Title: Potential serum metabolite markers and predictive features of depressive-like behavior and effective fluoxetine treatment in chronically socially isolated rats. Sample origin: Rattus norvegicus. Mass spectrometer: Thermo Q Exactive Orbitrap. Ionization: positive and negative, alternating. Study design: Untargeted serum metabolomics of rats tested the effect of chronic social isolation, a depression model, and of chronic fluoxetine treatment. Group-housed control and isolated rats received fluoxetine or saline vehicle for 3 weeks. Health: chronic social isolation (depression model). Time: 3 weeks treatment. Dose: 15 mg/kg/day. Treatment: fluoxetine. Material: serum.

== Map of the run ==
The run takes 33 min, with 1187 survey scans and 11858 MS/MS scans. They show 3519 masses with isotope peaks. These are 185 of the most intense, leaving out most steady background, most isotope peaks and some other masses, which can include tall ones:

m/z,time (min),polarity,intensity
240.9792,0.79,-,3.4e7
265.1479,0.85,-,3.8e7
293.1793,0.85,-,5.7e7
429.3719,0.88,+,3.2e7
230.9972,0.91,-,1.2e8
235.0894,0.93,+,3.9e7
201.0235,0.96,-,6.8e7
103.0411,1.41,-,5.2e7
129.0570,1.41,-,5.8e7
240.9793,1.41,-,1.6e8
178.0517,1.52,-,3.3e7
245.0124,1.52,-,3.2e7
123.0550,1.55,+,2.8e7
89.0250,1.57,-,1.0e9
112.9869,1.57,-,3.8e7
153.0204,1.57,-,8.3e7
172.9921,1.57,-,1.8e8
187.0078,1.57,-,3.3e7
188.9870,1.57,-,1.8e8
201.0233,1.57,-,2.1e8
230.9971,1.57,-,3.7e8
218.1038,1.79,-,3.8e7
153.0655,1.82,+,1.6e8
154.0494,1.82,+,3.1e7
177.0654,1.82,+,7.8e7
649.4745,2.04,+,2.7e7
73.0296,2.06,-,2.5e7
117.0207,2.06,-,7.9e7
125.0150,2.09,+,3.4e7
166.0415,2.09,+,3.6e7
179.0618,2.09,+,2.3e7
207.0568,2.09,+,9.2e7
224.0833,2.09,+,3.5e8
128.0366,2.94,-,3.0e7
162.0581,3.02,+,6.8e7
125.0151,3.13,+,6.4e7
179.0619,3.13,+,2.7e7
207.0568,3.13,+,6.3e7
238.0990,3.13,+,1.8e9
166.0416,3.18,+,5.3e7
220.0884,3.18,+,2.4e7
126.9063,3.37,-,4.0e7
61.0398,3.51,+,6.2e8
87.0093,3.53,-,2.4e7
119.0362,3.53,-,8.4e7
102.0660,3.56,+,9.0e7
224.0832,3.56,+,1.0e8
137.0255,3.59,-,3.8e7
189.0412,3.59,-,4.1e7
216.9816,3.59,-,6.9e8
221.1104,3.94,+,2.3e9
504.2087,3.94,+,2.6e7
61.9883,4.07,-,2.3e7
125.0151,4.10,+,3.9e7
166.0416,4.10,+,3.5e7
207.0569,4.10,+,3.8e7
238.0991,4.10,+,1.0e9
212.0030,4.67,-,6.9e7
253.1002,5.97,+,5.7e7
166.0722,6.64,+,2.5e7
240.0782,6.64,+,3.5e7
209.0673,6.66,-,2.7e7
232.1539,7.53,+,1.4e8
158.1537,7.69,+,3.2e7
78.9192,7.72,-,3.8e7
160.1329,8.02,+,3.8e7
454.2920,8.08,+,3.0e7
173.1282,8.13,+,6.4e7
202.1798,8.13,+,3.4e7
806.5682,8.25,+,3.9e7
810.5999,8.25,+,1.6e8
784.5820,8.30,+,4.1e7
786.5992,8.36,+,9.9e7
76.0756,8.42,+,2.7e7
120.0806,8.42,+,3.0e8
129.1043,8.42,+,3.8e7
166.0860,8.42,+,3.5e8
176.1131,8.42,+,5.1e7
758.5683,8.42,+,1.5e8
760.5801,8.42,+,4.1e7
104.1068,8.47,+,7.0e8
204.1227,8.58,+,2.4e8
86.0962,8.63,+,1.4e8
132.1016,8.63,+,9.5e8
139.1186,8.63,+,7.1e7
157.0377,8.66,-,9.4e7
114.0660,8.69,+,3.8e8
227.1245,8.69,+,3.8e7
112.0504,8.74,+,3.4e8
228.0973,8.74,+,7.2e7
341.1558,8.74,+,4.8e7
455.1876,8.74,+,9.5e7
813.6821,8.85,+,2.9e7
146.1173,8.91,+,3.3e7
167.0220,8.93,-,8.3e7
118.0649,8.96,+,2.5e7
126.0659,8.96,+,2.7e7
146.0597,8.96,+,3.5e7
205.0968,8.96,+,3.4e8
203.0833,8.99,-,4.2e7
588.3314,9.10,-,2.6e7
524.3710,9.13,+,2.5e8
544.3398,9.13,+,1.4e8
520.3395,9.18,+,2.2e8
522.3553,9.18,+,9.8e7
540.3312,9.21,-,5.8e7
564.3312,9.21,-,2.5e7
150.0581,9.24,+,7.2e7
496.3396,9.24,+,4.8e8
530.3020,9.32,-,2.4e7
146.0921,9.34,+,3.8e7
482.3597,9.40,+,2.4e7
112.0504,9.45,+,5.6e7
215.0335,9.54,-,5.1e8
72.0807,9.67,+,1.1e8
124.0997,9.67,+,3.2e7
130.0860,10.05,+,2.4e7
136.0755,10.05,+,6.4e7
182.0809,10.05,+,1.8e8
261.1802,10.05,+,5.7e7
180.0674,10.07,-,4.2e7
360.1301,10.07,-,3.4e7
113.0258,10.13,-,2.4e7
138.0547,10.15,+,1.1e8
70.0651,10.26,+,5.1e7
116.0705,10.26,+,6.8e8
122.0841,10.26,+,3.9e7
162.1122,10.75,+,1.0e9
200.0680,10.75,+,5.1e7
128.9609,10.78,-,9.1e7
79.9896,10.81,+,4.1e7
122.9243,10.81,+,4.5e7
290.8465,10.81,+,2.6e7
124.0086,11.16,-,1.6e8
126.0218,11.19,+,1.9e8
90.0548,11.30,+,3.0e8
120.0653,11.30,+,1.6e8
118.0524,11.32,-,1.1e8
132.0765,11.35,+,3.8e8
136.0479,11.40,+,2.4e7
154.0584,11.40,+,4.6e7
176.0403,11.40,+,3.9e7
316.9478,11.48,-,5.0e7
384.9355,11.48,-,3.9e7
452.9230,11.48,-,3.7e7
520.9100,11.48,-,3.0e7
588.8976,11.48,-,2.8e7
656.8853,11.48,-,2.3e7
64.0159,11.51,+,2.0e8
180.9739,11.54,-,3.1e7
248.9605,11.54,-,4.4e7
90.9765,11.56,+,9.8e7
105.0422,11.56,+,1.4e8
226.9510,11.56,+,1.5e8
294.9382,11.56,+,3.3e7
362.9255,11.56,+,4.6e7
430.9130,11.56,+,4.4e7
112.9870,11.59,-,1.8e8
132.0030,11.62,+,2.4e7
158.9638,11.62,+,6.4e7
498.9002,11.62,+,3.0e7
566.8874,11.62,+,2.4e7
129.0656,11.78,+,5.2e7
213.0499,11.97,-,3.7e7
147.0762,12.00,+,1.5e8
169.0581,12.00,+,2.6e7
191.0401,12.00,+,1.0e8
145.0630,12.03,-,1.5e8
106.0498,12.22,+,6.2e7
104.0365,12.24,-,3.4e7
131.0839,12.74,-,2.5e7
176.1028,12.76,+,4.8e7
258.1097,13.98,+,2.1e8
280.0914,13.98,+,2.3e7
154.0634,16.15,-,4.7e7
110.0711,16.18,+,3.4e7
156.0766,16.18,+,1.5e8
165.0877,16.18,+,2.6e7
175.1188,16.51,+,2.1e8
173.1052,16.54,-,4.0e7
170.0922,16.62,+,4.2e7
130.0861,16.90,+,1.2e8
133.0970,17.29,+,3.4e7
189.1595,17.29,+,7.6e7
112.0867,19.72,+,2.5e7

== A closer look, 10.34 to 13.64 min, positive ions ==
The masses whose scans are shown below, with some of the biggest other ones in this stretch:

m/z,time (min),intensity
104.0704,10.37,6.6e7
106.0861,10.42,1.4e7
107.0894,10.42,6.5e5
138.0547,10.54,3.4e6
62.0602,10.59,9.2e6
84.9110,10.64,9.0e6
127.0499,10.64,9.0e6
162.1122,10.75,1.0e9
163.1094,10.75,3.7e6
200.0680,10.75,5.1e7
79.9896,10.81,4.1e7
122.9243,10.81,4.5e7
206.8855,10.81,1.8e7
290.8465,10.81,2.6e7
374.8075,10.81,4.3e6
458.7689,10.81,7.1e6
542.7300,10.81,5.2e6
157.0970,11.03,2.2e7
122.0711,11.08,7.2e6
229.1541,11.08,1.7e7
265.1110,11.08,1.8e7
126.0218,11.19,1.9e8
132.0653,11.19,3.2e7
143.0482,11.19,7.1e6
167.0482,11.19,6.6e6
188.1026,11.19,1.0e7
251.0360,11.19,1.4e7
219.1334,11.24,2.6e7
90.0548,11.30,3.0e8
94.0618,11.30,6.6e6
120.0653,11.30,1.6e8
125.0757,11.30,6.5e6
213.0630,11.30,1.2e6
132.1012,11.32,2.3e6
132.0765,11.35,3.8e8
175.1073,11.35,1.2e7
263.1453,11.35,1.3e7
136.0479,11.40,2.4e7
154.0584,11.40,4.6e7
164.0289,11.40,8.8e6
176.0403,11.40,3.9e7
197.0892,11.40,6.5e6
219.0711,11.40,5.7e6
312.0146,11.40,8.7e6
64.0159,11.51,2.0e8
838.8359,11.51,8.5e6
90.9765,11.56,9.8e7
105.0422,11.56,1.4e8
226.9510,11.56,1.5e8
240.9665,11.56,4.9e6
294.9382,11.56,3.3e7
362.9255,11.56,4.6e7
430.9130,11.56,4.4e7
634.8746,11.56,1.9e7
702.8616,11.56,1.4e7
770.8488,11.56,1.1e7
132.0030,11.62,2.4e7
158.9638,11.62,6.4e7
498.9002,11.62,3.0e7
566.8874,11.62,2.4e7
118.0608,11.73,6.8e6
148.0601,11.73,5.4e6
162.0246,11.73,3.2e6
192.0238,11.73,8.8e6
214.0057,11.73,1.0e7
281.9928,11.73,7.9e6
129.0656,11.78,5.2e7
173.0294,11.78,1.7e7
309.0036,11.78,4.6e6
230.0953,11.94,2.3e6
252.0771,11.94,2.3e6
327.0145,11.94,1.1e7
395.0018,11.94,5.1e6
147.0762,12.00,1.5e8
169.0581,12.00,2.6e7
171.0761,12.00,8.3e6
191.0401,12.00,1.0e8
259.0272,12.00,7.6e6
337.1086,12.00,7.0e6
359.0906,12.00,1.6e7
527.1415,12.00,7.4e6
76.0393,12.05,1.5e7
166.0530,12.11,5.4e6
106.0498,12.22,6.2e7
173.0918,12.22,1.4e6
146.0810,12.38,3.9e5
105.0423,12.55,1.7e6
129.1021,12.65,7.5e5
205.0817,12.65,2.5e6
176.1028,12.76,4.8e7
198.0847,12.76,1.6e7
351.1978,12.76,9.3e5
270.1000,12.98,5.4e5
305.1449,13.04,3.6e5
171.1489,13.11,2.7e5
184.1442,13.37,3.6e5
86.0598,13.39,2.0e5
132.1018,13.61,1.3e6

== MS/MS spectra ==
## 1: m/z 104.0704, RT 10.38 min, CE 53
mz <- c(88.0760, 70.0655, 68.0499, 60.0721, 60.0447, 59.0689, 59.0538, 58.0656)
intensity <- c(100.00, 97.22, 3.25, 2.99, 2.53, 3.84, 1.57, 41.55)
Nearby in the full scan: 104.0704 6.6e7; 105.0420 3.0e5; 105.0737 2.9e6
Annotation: C4H10NO2+; most likely C4H9NO2 as [M+H]+. No structure assigned.

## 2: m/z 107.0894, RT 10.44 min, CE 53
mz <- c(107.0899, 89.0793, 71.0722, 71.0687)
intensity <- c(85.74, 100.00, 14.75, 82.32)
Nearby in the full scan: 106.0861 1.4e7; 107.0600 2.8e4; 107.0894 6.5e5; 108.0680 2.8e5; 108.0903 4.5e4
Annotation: The ion is C4H12NO2+. What was isolated is the M+1 isotope of that ion.

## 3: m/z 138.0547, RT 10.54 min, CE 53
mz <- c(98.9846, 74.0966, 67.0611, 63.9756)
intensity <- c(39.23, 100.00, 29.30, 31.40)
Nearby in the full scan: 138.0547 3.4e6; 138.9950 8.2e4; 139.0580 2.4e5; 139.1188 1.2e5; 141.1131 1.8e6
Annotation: The ion is C7H8NO2+. Some main peaks are unassigned, so the spectrum may be mixed.

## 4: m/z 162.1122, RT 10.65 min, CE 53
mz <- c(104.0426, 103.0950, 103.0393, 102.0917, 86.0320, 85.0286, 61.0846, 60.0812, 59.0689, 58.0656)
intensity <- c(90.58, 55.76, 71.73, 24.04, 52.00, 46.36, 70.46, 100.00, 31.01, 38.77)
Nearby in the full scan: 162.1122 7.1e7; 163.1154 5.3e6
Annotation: The ion is C7H16NO3+. Some main peaks are unassigned, so the spectrum may be mixed.

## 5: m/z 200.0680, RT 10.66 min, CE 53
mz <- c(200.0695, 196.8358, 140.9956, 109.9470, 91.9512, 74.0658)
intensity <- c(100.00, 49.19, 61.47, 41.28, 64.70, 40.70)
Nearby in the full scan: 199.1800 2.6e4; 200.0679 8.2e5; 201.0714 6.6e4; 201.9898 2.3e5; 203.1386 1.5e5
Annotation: The ion is C7H15KNO3+. Another ion of the same compound would help confirm this. Some main peaks are unassigned, so the spectrum may be mixed.

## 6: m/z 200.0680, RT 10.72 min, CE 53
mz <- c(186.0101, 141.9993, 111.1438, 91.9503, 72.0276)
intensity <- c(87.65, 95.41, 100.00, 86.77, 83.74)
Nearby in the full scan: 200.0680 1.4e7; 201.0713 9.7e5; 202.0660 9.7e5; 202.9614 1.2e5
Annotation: The ion is C7H15KNO3+. Another ion of the same compound would help confirm this. Some main peaks are unassigned, so the spectrum may be mixed.

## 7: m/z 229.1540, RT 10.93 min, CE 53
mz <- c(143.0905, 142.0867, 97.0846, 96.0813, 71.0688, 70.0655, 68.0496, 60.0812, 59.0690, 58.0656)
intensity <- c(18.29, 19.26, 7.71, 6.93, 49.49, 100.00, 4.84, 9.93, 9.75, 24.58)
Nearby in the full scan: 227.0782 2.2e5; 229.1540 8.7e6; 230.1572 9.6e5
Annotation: Likely Tmap, CC(C(=O)N1CCCC1C(=O)[O-])[N+](C)(C)C (C11H21N2O3, [M]+). (p = 0.75). Likely class: Carboxylic acids and derivatives.
Ranked candidates for C11H20N2O3 [M]+:
- Tmap, CC(C(=O)N1CCCC1C(=O)[O-])[N+](C)(C)C 0.75
- not listed 0.25
Peaks:
- 142.0867: C7H12NO2+ (C4H9NO lost)
- 96.0813: C6H10N+
- 70.0655: C4H8N+ pyrrolinium (proline/pyrrolidine immonium)
- 68.0496: C4H6N+
- 60.0812: C3H10N+ protonated trimethylamine
- 58.0656: C3H8N+

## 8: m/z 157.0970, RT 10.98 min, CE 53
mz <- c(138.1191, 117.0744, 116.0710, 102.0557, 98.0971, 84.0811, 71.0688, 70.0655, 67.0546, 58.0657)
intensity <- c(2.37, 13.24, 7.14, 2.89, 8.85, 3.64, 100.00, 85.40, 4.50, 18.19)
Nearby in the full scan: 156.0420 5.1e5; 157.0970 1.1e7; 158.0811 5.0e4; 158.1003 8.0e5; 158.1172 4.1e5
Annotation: The ion is C7H13N2O2+. Some main peaks are unassigned, so the spectrum may be mixed.

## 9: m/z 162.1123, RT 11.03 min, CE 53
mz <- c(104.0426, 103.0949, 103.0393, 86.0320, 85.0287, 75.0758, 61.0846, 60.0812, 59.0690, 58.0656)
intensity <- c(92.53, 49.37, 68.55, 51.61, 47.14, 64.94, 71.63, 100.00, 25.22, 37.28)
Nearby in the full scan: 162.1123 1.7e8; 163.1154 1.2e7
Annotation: The ion is C7H16NO3+. Some main peaks are unassigned, so the spectrum may be mixed.

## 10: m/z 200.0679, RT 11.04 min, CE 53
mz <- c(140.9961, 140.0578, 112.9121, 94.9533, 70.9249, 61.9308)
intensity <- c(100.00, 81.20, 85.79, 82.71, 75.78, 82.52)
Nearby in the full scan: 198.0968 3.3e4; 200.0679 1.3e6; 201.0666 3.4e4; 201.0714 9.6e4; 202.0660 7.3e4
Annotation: The ion is C7H15KNO3+. Another ion of the same compound would help confirm this. Some main peaks are unassigned, so the spectrum may be mixed.

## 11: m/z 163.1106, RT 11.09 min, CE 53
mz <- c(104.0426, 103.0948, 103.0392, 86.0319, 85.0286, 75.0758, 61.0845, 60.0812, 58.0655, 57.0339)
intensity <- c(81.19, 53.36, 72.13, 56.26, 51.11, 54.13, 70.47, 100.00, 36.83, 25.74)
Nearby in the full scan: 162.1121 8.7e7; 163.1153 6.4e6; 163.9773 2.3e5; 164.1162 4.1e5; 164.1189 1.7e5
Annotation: No formula scored well. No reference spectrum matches. The spectrum may be mixed.

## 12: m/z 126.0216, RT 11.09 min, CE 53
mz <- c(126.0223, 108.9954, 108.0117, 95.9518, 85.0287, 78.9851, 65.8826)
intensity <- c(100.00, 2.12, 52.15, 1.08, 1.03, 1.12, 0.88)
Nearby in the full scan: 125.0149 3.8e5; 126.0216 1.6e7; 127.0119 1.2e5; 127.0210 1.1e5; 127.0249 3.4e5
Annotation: The ion is C2H8NO3S+. (p = 1.00). Likely class: Organic sulfonic acids and derivatives. Possibly formed in the source.
Peaks:
- 126.0223: C2H8NO3S+ precursor
- 108.9954: C2H5O3S+ (NH3 lost)
- 108.0117: C2H6NO2S+ (H2O lost)

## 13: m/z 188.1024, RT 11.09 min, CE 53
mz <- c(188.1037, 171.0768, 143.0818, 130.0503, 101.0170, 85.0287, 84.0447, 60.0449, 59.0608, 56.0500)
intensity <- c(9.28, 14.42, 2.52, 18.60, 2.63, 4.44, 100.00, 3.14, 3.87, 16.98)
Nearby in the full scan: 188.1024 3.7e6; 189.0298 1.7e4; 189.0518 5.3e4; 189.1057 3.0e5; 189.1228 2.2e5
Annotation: C7H14N3O3+; most likely C7H13N3O3 as [M+H]+. No structure assigned. (p = 0.97). Likely class: Carboxylic acids and derivatives.
Ranked candidates for C7H13N3O3 [M+H]+:
- CC(=N)NC(=O)CCC(N)C(=O)O (in silico) 0.16
- 5-amino-2-(1-aminoethylideneamino)-5-oxopentanoic acid, CC(N)=NC(CCC(N)=O)C(=O)O 0.06
- N-acetyl-2-aminopentanediamide, CC(=O)NC(=O)C(N)CCC(N)=O 0.05
- CC(=O)NC(CCC(=N)N)C(=O)O (in silico) 0.04
- not listed 0.69
Peaks:
- 188.1037: C7H14N3O3+ precursor
- 171.0768: C7H11N2O3+ (NH3 lost)
- 130.0503: C5H8NO3+ (C2H6N2 lost)
- 85.0287: C4H5O2+
- 84.0447: C4H6NO+
- 56.0500: C3H6N+

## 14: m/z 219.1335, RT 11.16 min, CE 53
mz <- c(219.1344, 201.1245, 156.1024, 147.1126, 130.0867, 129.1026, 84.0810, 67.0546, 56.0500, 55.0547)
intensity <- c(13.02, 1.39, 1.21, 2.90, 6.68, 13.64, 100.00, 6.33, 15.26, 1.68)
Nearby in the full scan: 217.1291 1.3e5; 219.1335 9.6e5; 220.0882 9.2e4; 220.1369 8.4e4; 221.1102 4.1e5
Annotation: C9H19N2O4+; most likely C9H18N2O4 as [M+H]+. No structure assigned. (p = 0.99). Likely class: Carboxylic acids and derivatives.
Peaks:
- 219.1344: C9H19N2O4+ precursor
- 130.0867: C6H12NO2+ (C3H7NO2 lost)
- 129.1026: C6H13N2O+ (C3H6O3 lost)
- 84.0810: C5H10N+
- 67.0546: C5H7+
- 56.0500: C3H6N+

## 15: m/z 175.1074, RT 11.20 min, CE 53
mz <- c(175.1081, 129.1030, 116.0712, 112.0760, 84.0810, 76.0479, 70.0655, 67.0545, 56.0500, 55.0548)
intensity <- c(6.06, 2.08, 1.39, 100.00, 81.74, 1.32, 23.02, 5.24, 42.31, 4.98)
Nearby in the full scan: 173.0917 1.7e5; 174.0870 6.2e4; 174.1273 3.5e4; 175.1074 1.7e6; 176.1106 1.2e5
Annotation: The ion is C7H15N2O3+. (p = 0.99).
Ranked candidates for C7H14N2O3 [M+H]+:
- N-epsilon-Formyl-L-lysine, NC(CCCCNC=O)C(=O)O 0.27
- not listed 0.73
Peaks:
- 175.1081: C7H15N2O3+ precursor
- 112.0760: C6H10NO+ (CH5NO2 lost)
- 84.0810: C5H10N+ (C2H5NO3 lost)
- 70.0655: C4H8N+
- 67.0545: C5H7+
- 56.0500: C3H6N+
- 55.0548: C4H7+

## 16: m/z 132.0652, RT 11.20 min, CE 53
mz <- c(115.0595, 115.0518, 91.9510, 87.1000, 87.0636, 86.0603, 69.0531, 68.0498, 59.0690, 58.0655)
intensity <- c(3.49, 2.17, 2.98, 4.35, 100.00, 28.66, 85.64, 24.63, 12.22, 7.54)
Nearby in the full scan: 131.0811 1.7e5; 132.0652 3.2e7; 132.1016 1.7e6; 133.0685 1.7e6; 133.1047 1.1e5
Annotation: The ion is C5H10NO3+.

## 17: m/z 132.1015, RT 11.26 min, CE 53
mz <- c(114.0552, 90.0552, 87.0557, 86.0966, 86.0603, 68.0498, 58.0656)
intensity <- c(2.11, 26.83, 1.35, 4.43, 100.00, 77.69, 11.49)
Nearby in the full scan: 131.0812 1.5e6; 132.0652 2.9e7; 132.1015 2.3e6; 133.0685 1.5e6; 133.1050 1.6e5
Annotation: C6H14NO2+; most likely C6H13NO2 as [M+H]+. No structure assigned. (p = 0.88) The spectrum may be mixed.
Peaks:
- 90.0552: C3H8NO2+ (C3H6 lost)
- 86.0966: C5H12N+ (CH2O2 lost)
- 86.0603: C4H8NO+ (C2H6O lost)
- 68.0498: C4H6N+
- 58.0656: C3H8N+ (C3H6O2 lost)

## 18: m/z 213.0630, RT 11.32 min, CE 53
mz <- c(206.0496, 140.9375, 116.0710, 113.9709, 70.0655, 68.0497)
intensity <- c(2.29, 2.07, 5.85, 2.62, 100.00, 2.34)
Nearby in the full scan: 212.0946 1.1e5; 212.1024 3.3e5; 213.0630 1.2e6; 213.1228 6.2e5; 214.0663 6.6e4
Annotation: Appears at about the same time as scan 15, and the two masses fit one molecule, C7H14N2O3, as [M+H]+ there and [M+K]+ here. That would make the ion C7H14KN2O3+.
Peaks:
- 116.0710: C5H10NO2+ (C2H4KNO lost)
- 70.0655: C4H8N+

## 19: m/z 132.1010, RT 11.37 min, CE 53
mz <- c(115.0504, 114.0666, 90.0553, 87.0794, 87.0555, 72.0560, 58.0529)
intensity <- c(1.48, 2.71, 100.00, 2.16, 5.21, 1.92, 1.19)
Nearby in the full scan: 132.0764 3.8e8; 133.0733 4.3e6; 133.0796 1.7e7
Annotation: Neutral losses: C3H6 to 90.0553. No formula scored well. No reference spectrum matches. The spectrum may be mixed.

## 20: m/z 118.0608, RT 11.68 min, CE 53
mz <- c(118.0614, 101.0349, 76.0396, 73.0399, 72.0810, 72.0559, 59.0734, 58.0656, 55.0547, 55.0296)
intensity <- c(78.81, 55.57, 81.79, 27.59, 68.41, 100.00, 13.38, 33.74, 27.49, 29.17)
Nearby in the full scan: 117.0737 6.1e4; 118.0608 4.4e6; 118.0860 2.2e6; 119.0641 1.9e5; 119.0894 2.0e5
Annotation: C3H8N3O2+; most likely C3H7N3O2 as [M+H]+. No structure assigned. (p = 0.99). Likely class: Carboxylic acids and derivatives.
Peaks:
- 118.0614: C3H8N3O2+ precursor
- 101.0349: C3H5N2O2+ (NH3 lost)
- 76.0396: C2H6NO2+ (CH2N2 lost)
- 73.0399: C2H5N2O+ (CH3NO lost)
- 55.0296: C2H3N2+ (CH5NO2 lost)

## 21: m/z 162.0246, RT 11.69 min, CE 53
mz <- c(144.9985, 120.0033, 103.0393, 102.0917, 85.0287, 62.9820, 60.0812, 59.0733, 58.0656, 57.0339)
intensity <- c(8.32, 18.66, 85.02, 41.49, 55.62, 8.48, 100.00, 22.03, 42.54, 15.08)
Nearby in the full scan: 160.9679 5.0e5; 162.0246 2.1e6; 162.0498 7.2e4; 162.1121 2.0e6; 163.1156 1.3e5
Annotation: Comes out with scan 20, and the two masses fit one molecule, C3H7N3O2, as [M+H]+ there and [M+2Na-H]+ here. From this scan alone: No formula scored well. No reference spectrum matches. The spectrum may be mixed.

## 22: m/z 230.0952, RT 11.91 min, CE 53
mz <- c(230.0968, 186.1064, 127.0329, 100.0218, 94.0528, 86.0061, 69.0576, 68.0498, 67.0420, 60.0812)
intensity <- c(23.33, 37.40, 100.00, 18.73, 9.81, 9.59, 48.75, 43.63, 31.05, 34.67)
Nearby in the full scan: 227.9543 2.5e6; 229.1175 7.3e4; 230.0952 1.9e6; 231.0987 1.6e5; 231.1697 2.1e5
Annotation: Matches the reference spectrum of Ergothioneine. Formula C9H15N3O2S, ion [M+H]+, structure C[N+](C)(C)C(Cc1c[nH]c(=S)[nH]1)C(=O)[O-]. Compound class: Organic acids and derivatives > Carboxylic acids and derivatives.
Peaks:
- 230.0968: C9H16N3O2S+ precursor
- 186.1064: C8H16N3S+ (CO2 lost)
- 127.0329: C5H7N2S+
- 100.0218: C4H6NS+
- 86.0061: C3H4NS+
- 68.0498: C4H6N+
- 60.0812: C3H10N+ protonated trimethylamine

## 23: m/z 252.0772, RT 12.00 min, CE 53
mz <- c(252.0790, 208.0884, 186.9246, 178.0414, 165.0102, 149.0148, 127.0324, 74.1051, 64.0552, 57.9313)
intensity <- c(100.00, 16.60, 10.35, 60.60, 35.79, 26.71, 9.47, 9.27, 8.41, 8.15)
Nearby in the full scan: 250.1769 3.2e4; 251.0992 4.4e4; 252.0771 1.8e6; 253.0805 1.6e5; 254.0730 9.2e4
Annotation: Elutes with scan 22, and together they fit one molecule, C9H15N3O2S, as [M+H]+ there and [M+Na]+ here. So this ion is probably C9H15N3NaO2S+.
Peaks:
- 252.0790: C9H15N3NaO2S+ precursor
- 208.0884: C8H15N3NaS+ (CO2 lost)
- 178.0414: C6H9N3NaS+ (C3H6O2 lost)
- 165.0102: C5H6N2NaOS+ (C4H9NO lost)
- 149.0148: C5H6N2NaS+
- 127.0324: C5H7N2S+

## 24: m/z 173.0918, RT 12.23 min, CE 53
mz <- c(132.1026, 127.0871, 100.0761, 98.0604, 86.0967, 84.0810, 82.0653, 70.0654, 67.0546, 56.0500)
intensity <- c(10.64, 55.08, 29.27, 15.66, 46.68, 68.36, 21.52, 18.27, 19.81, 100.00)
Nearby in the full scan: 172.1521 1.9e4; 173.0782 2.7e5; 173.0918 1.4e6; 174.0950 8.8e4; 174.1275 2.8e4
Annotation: The ion is C7H13N2O3+. (p = 1.00).
Peaks:
- 127.0871: C6H11N2O+ (CH2O2 lost)
- 100.0761: C5H10NO+ (C2H3NO2 lost)
- 98.0604: C5H8NO+ (C2H5NO2 lost)
- 86.0967: C5H12N+ (C2HNO3 lost)
- 84.0810: C5H10N+ (C2H3NO3 lost)
- 82.0653: C5H8N+ (C2H5NO3 lost)
- 70.0654: C4H8N+
- 67.0546: C5H7+
- 56.0500: C3H6N+

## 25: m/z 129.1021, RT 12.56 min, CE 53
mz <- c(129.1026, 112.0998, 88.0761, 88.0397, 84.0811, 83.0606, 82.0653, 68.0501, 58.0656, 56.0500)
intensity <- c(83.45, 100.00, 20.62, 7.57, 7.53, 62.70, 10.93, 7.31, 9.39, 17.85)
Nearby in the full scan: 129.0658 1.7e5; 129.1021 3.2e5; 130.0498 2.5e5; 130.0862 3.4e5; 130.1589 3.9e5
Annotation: C6H13N2O+; most likely C6H12N2O as [M+H]+. No structure assigned. (p = 0.89).
Ranked candidates for C6H12N2O [M+H]+:
- 1-oxido-4-aza-1-azoniabicyclo[2.2.2]octane, [O-][N+]12CCN(CC1)CC2 0.33
- not listed 0.67
Peaks:
- 129.1026: C6H13N2O+ precursor
- 88.0761: C4H10NO+ (C2H3N lost)
- 84.0811: C5H10N+ (CH3NO lost)
- 83.0606: C4H7N2+ (C2H6O lost)
- 82.0653: C5H8N+ (CH5NO lost)
- 68.0501: C4H6N+ (C2H7NO lost)
- 58.0656: C3H8N+ (C3H5NO lost)
- 56.0500: C3H6N+ (C3H7NO lost)

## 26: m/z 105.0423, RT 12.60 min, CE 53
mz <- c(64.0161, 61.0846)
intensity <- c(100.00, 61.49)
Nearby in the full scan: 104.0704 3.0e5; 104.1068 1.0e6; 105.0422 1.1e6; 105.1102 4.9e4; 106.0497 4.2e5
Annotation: The ion is C4H6N2Na+. Another ion of the same compound would help confirm this. (p = 0.97).
Peaks:
- 64.0161: C2H3NNa+ (C2H3N lost)

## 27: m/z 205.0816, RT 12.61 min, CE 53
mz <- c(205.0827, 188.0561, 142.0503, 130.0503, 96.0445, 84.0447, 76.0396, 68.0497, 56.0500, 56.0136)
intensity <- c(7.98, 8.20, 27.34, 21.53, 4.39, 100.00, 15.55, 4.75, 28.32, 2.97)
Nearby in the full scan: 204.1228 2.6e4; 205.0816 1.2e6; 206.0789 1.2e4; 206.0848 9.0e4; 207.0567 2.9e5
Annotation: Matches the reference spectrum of Glutamylglycine. Formula C7H12N2O5, ion [M+H]+, structure C(N)(CCC(=O)NCC(=O)O)C(=O)O.
Peaks:
- 205.0827: C7H13N2O5+ precursor
- 188.0561: C7H10NO5+ (NH3 lost)
- 142.0503: C6H8NO3+ (CH5NO2 lost)
- 130.0503: C5H8NO3+ (C2H5NO2 lost)
- 96.0445: C5H6NO+
- 84.0447: C4H6NO+
- 76.0396: C2H6NO2+
- 68.0497: C4H6N+
- 56.0500: C3H6N+
- 56.0136: C2H2NO+

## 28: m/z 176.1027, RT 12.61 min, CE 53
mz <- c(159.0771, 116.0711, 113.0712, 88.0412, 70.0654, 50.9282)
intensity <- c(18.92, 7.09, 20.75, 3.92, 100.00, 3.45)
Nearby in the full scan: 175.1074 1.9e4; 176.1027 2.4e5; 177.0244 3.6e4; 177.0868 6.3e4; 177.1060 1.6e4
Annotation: C6H13N3O3, seen as [M+H]+; assigned to Citrulline, NC(=O)NCCCC(N)C(=O)O. (p = 0.95). Likely class: Carboxylic acids and derivatives.
Ranked candidates for C6H13N3O3 [M+H]+:
- Citrulline, NC(=O)NCCCC(N)C(=O)O 0.95
- not listed 0.05
Peaks:
- 159.0771: C6H11N2O3+ (NH3 lost)
- 116.0711: C5H10NO2+ from *CCCC(N)C(=O)O
- 113.0712: C5H9N2O+ (CH5NO2 lost)
- 70.0654: C4H8N+

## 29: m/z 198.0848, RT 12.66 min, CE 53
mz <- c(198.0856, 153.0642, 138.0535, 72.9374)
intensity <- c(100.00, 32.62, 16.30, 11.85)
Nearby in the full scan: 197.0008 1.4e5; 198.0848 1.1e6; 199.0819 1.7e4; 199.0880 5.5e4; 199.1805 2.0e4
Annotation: Elutes with scan 28, and together they fit one molecule, C6H13N3O3, as [M+H]+ there and [M+Na]+ here. That would make the ion C6H13N3NaO3+.
Ranked candidates for C6H13N3O3 [M+Na]+:
- Citrulline, NC(=O)NCCCC(N)C(=O)O 0.38
- not listed 0.62
Peaks:
- 198.0856: C6H13N3NaO3+ precursor
- 153.0642: C5H10N2NaO2+ (CH3NO lost)
- 138.0535: C5H9NNaO2+ (CH4N2O lost)

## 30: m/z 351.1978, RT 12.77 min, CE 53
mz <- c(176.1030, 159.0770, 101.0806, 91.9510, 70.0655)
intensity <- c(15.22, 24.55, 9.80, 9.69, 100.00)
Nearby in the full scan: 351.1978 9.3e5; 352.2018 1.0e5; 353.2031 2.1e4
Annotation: Elutes with scan 28, and together they fit one molecule, C6H13N3O3, as [M+H]+ there and [2M+H]+ here. The ion is then C12H27N6O6+.
Peaks:
- 176.1030: C6H14N3O3+
- 159.0770: C6H11N2O3+
- 70.0655: C4H8N+

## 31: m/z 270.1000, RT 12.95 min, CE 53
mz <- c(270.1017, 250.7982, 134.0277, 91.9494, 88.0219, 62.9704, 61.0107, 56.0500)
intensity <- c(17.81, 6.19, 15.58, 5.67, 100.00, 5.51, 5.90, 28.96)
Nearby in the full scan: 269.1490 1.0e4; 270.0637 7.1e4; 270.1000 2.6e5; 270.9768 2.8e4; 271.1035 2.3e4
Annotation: C9H20NO6S+; most likely C9H19NO6S as [M+H]+. No structure assigned. (p = 0.84).
Ranked candidates for C9H19NO6S [M+H]+:
- NC(CCSCC(O)C(O)C(O)CO)C(=O)O (in silico) 0.18
- not listed 0.82
Peaks:
- 270.1017: C9H20NO6S+ precursor
- 134.0277: C4H8NO2S+
- 88.0219: C3H6NS+
- 61.0107: C2H5S+
- 56.0500: C3H6N+

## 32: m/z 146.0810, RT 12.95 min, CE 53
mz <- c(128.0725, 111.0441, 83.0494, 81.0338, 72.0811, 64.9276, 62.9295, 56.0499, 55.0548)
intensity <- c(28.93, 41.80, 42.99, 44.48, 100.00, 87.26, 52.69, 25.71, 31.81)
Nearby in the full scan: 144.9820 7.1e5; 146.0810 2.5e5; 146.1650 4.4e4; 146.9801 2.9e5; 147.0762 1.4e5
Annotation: The ion is C6H12NO3+. (p = 0.97).
Ranked candidates for C6H11NO3 [M+H]+:
- 6-aminocyclohex-4-ene-1,2,3-triol, NC1C=CC(O)C(O)C1O 0.10
- 4-amino-6,8-dioxabicyclo[3.2.1]octan-2-ol, NC1CC(O)C2COC1O2 0.03
- 2-(aminomethyl)-3,4-dihydro-2H-pyran-3,4-diol, NCC1OC=CC(O)C1O 0.03
- not listed 0.84
Peaks:
- 111.0441: C6H7O2+ (H2O + NH3 lost)
- 83.0494: C5H7O+ (CH5NO2 lost)
- 81.0338: C5H5O+
- 72.0811: C4H10N+ (C2H2O3 lost)
- 56.0499: C3H6N+ (C3H6O3 lost)
- 55.0548: C4H7+ (C2H5NO3 lost)

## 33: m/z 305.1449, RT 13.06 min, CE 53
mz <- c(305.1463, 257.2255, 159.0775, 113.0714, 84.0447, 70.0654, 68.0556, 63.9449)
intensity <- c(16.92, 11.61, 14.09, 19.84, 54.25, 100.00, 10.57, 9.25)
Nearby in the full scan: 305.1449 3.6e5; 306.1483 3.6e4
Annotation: C11H21N4O6+; most likely C11H20N4O6 as [M+H]+. No structure assigned. (p = 0.96). Likely class: Carboxylic acids and derivatives.
Ranked candidates for C11H20N4O6 [M+H]+:
- gamma-glutamylcitrulline, NC(=O)NCCCC(NC(=O)CCC(N)C(=O)O)C(=O)O 0.45
- NC(=O)NCCCC(N)C(=O)NC(CCC(=O)O)C(=O)O (in silico) 0.07
- not listed 0.48
Peaks:
- 305.1463: C11H21N4O6+ precursor
- 159.0775: C6H11N2O3+
- 113.0714: C5H9N2O+
- 84.0447: C4H6NO+
- 70.0654: C4H8N+

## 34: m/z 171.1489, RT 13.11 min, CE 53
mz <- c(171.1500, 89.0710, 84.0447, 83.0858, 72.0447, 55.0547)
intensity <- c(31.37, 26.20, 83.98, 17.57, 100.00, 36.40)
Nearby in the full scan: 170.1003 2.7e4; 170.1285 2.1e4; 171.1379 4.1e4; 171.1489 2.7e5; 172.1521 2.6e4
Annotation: C9H19N2O+; most likely C9H18N2O as [M+H]+. No structure assigned. (p = 0.87).
Ranked candidates for C9H18N2O [M+H]+:
- 3-Cyclohexyl-1,1-dimethylurea, CN(C)C(=O)NC1CCCCC1 0.25
- not listed 0.75
Peaks:
- 171.1500: C9H19N2O+ precursor
- 89.0710: C3H9N2O+ (C6H10 lost)
- 84.0447: C4H6NO+ (C5H13N lost)
- 83.0858: C6H11+ (C3H8N2O lost)
- 72.0447: C3H6NO+ (C6H13N lost)
- 55.0547: C4H7+

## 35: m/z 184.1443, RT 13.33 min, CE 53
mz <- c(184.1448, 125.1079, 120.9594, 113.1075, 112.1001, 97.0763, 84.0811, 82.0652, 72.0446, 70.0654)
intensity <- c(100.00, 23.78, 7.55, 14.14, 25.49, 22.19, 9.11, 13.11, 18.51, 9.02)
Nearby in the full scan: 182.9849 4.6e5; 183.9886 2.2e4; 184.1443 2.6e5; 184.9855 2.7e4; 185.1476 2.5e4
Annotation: The ion is C9H18N3O+. (p = 0.92).
Peaks:
- 184.1448: C9H18N3O+ precursor
- 125.1079: C7H13N2+ (C2H5NO lost)
- 113.1075: C6H13N2+ (C3H5NO lost)
- 97.0763: C5H9N2+ (C4H9NO lost)
- 84.0811: C5H10N+
- 82.0652: C5H8N+
- 72.0446: C3H6NO+
- 70.0654: C4H8N+

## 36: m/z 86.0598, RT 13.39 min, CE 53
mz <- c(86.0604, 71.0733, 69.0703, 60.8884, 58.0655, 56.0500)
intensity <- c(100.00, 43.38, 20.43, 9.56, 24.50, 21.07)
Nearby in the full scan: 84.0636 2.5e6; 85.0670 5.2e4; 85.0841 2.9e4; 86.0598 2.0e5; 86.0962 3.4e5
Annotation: C4H8NO+; most likely C4H7NO as [M+H]+. No structure assigned. The spectrum may be mixed.

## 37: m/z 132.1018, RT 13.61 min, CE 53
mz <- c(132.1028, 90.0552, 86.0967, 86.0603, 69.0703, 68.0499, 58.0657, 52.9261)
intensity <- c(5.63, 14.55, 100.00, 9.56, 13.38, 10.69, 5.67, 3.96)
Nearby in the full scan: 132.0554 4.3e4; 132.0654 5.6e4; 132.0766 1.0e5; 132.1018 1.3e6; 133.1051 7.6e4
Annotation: The ion is C6H14NO2+. (p = 1.00).
Peaks:
- 132.1028: C6H14NO2+ precursor
- 90.0552: C3H8NO2+ (C3H6 lost)
- 86.0967: C5H12N+ (CH2O2 lost)
- 86.0603: C4H8NO+ (C2H6O lost)
- 69.0703: C5H9+ (CH5NO2 lost)
- 68.0499: C4H6N+
- 58.0657: C3H8N+ (C3H6O2 lost)

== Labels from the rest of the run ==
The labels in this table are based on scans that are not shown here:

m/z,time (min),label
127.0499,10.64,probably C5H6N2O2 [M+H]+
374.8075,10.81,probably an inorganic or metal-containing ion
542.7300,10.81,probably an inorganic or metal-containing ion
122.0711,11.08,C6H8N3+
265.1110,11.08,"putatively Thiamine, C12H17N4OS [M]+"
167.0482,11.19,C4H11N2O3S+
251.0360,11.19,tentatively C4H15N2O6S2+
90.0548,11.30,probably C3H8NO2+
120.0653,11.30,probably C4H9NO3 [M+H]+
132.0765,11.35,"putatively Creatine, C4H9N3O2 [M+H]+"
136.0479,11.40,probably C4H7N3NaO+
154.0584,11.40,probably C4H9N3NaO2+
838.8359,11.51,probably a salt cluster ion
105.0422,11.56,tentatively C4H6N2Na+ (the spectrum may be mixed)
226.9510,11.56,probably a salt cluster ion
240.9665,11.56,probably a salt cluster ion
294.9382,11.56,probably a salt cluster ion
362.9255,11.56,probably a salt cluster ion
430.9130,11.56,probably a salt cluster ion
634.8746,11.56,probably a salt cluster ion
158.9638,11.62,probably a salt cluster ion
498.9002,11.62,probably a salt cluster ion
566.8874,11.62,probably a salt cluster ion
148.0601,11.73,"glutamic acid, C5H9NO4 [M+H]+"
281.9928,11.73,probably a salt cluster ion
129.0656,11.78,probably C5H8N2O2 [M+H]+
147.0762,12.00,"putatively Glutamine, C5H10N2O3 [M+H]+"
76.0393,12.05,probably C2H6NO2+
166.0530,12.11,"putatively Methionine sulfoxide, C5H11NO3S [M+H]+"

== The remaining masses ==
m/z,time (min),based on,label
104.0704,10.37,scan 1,probably C4H9NO2 [M+H]+
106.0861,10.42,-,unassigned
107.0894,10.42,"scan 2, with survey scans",probably an isotope peak of 106.0861
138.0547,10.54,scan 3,probably C7H8NO2+ (the spectrum may be mixed)
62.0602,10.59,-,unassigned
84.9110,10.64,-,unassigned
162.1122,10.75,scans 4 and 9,probably C7H16NO3+ (the spectrum may be mixed)
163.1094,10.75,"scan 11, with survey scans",probably an isotope peak of 162.1122
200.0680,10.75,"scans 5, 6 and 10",probably C7H15KNO3+ (the spectrum may be mixed)
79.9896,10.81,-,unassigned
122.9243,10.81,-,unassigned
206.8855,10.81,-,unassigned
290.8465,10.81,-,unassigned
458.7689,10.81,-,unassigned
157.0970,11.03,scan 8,probably C7H13N2O2+ (the spectrum may be mixed)
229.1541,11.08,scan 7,"likely Tmap, C11H21N2O3 [M]+"
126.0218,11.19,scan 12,C2H8NO3S+
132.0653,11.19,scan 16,probably C5H10NO3+
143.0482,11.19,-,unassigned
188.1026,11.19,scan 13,probably C7H13N3O3 [M+H]+
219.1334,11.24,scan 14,probably C9H18N2O4 [M+H]+
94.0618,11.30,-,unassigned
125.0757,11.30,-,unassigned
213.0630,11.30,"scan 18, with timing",probably [M+K]+ of the molecule that gives 175.1073 (C7H14N2O3)
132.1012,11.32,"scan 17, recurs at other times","probably C6H13NO2 [M+H]+ (the spectrum may be mixed) (perhaps background, or a peak's tail)"
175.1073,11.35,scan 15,"C7H15N2O3+, which with 197.0892, 213.0630 and 219.0711 fits [M+H]+ of C7H14N2O3"
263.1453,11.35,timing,probably [2M+H]+ of the molecule that gives 132.0765 (putatively Creatine)
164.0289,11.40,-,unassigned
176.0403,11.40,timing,probably [M+2Na-H]+ of the molecule that gives 154.0584 (C4H9N3O2)
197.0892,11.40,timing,probably [M+Na]+ of the molecule that gives 175.1073 (C7H14N2O3)
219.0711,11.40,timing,probably [M+2Na-H]+ of the molecule that gives 175.1073 (C7H14N2O3)
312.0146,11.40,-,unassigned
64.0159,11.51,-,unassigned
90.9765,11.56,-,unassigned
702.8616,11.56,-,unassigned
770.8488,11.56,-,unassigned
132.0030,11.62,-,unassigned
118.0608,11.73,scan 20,probably C3H7N3O2 [M+H]+
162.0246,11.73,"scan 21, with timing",probably [M+2Na-H]+ of the molecule that gives 118.0608 (C3H7N3O2)
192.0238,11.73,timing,probably [M+2Na-H]+ of the molecule that gives 148.0601 (glutamic acid)
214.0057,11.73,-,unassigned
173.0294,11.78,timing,probably [M+2Na-H]+ of the molecule that gives 129.0656 (C5H8N2O2)
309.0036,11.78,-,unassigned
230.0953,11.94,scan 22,"putatively Ergothioneine, C9H15N3O2S [M+H]+"
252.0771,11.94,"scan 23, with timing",probably [M+Na]+ of the molecule that gives 230.0953 (putatively Ergothioneine)
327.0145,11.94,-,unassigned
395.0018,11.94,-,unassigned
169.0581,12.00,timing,probably [M+Na]+ of the molecule that gives 147.0762 (putatively Glutamine)
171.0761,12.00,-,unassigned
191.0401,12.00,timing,probably [M+2Na-H]+ of the molecule that gives 147.0762 (putatively Glutamine)
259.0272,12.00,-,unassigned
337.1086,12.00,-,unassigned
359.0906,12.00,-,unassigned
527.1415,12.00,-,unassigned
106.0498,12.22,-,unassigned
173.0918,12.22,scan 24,C7H13N2O3+
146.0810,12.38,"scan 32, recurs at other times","C6H12NO3+ (perhaps background, or a peak's tail)"
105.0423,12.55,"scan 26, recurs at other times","probably C4H6N2Na+ (perhaps background, or a peak's tail)"
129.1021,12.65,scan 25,probably C6H12N2O [M+H]+
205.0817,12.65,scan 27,"putatively Glutamylglycine, C7H12N2O5 [M+H]+"
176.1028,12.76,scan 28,"Citrulline, C6H13N3O3 [M+H]+"
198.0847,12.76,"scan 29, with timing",probably [M+Na]+ of the molecule that gives 176.1028 (Citrulline)
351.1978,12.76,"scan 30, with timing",probably [2M+H]+ of the molecule that gives 176.1028 (Citrulline)
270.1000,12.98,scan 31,probably C9H19NO6S [M+H]+
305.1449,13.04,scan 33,probably C11H20N4O6 [M+H]+
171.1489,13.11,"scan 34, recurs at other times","probably C9H18N2O [M+H]+ (perhaps background, or a peak's tail)"
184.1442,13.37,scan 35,C9H18N3O+
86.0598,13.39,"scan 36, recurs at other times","probably C4H7NO [M+H]+ (the spectrum may be mixed) (perhaps background, or a peak's tail)"
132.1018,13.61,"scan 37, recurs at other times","C6H14NO2+ (perhaps background, or a peak's tail)"

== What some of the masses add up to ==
- At 11.35 min, 2 masses probably come from one molecule, putatively Creatine (C4H9N3O2): 132.0765 [M+H]+ and 263.1453 [2M+H]+.
- At 11.35 min, 4 masses probably come from one molecule, C7H14N2O3: 175.1073 [M+H]+, 197.0892 [M+Na]+, 213.0630 [M+K]+ and 219.0711 [M+2Na-H]+.
- At 11.40 min, 2 masses probably come from one molecule, C4H9N3O2: 154.0584 [M+Na]+ and 176.0403 [M+2Na-H]+.
- At 11.73 min, 2 masses probably come from one molecule, glutamic acid (C5H9NO4): 148.0601 [M+H]+ and 192.0238 [M+2Na-H]+.
- At 11.73 min, 2 masses probably come from one molecule, C3H7N3O2: 118.0608 [M+H]+ and 162.0246 [M+2Na-H]+.
- At 11.78 min, 2 masses probably come from one molecule, C5H8N2O2: 129.0656 [M+H]+ and 173.0294 [M+2Na-H]+.
- At 11.94 min, 2 masses probably come from one molecule, putatively Ergothioneine (C9H15N3O2S): 230.0953 [M+H]+ and 252.0771 [M+Na]+.
- At 12.00 min, 3 masses probably come from one molecule, putatively Glutamine (C5H10N2O3): 147.0762 [M+H]+, 169.0581 [M+Na]+ and 191.0401 [M+2Na-H]+.
- At 12.76 min, 3 masses probably come from one molecule, Citrulline (C6H13N3O3): 176.1028 [M+H]+, 198.0847 [M+Na]+ and 351.1978 [2M+H]+.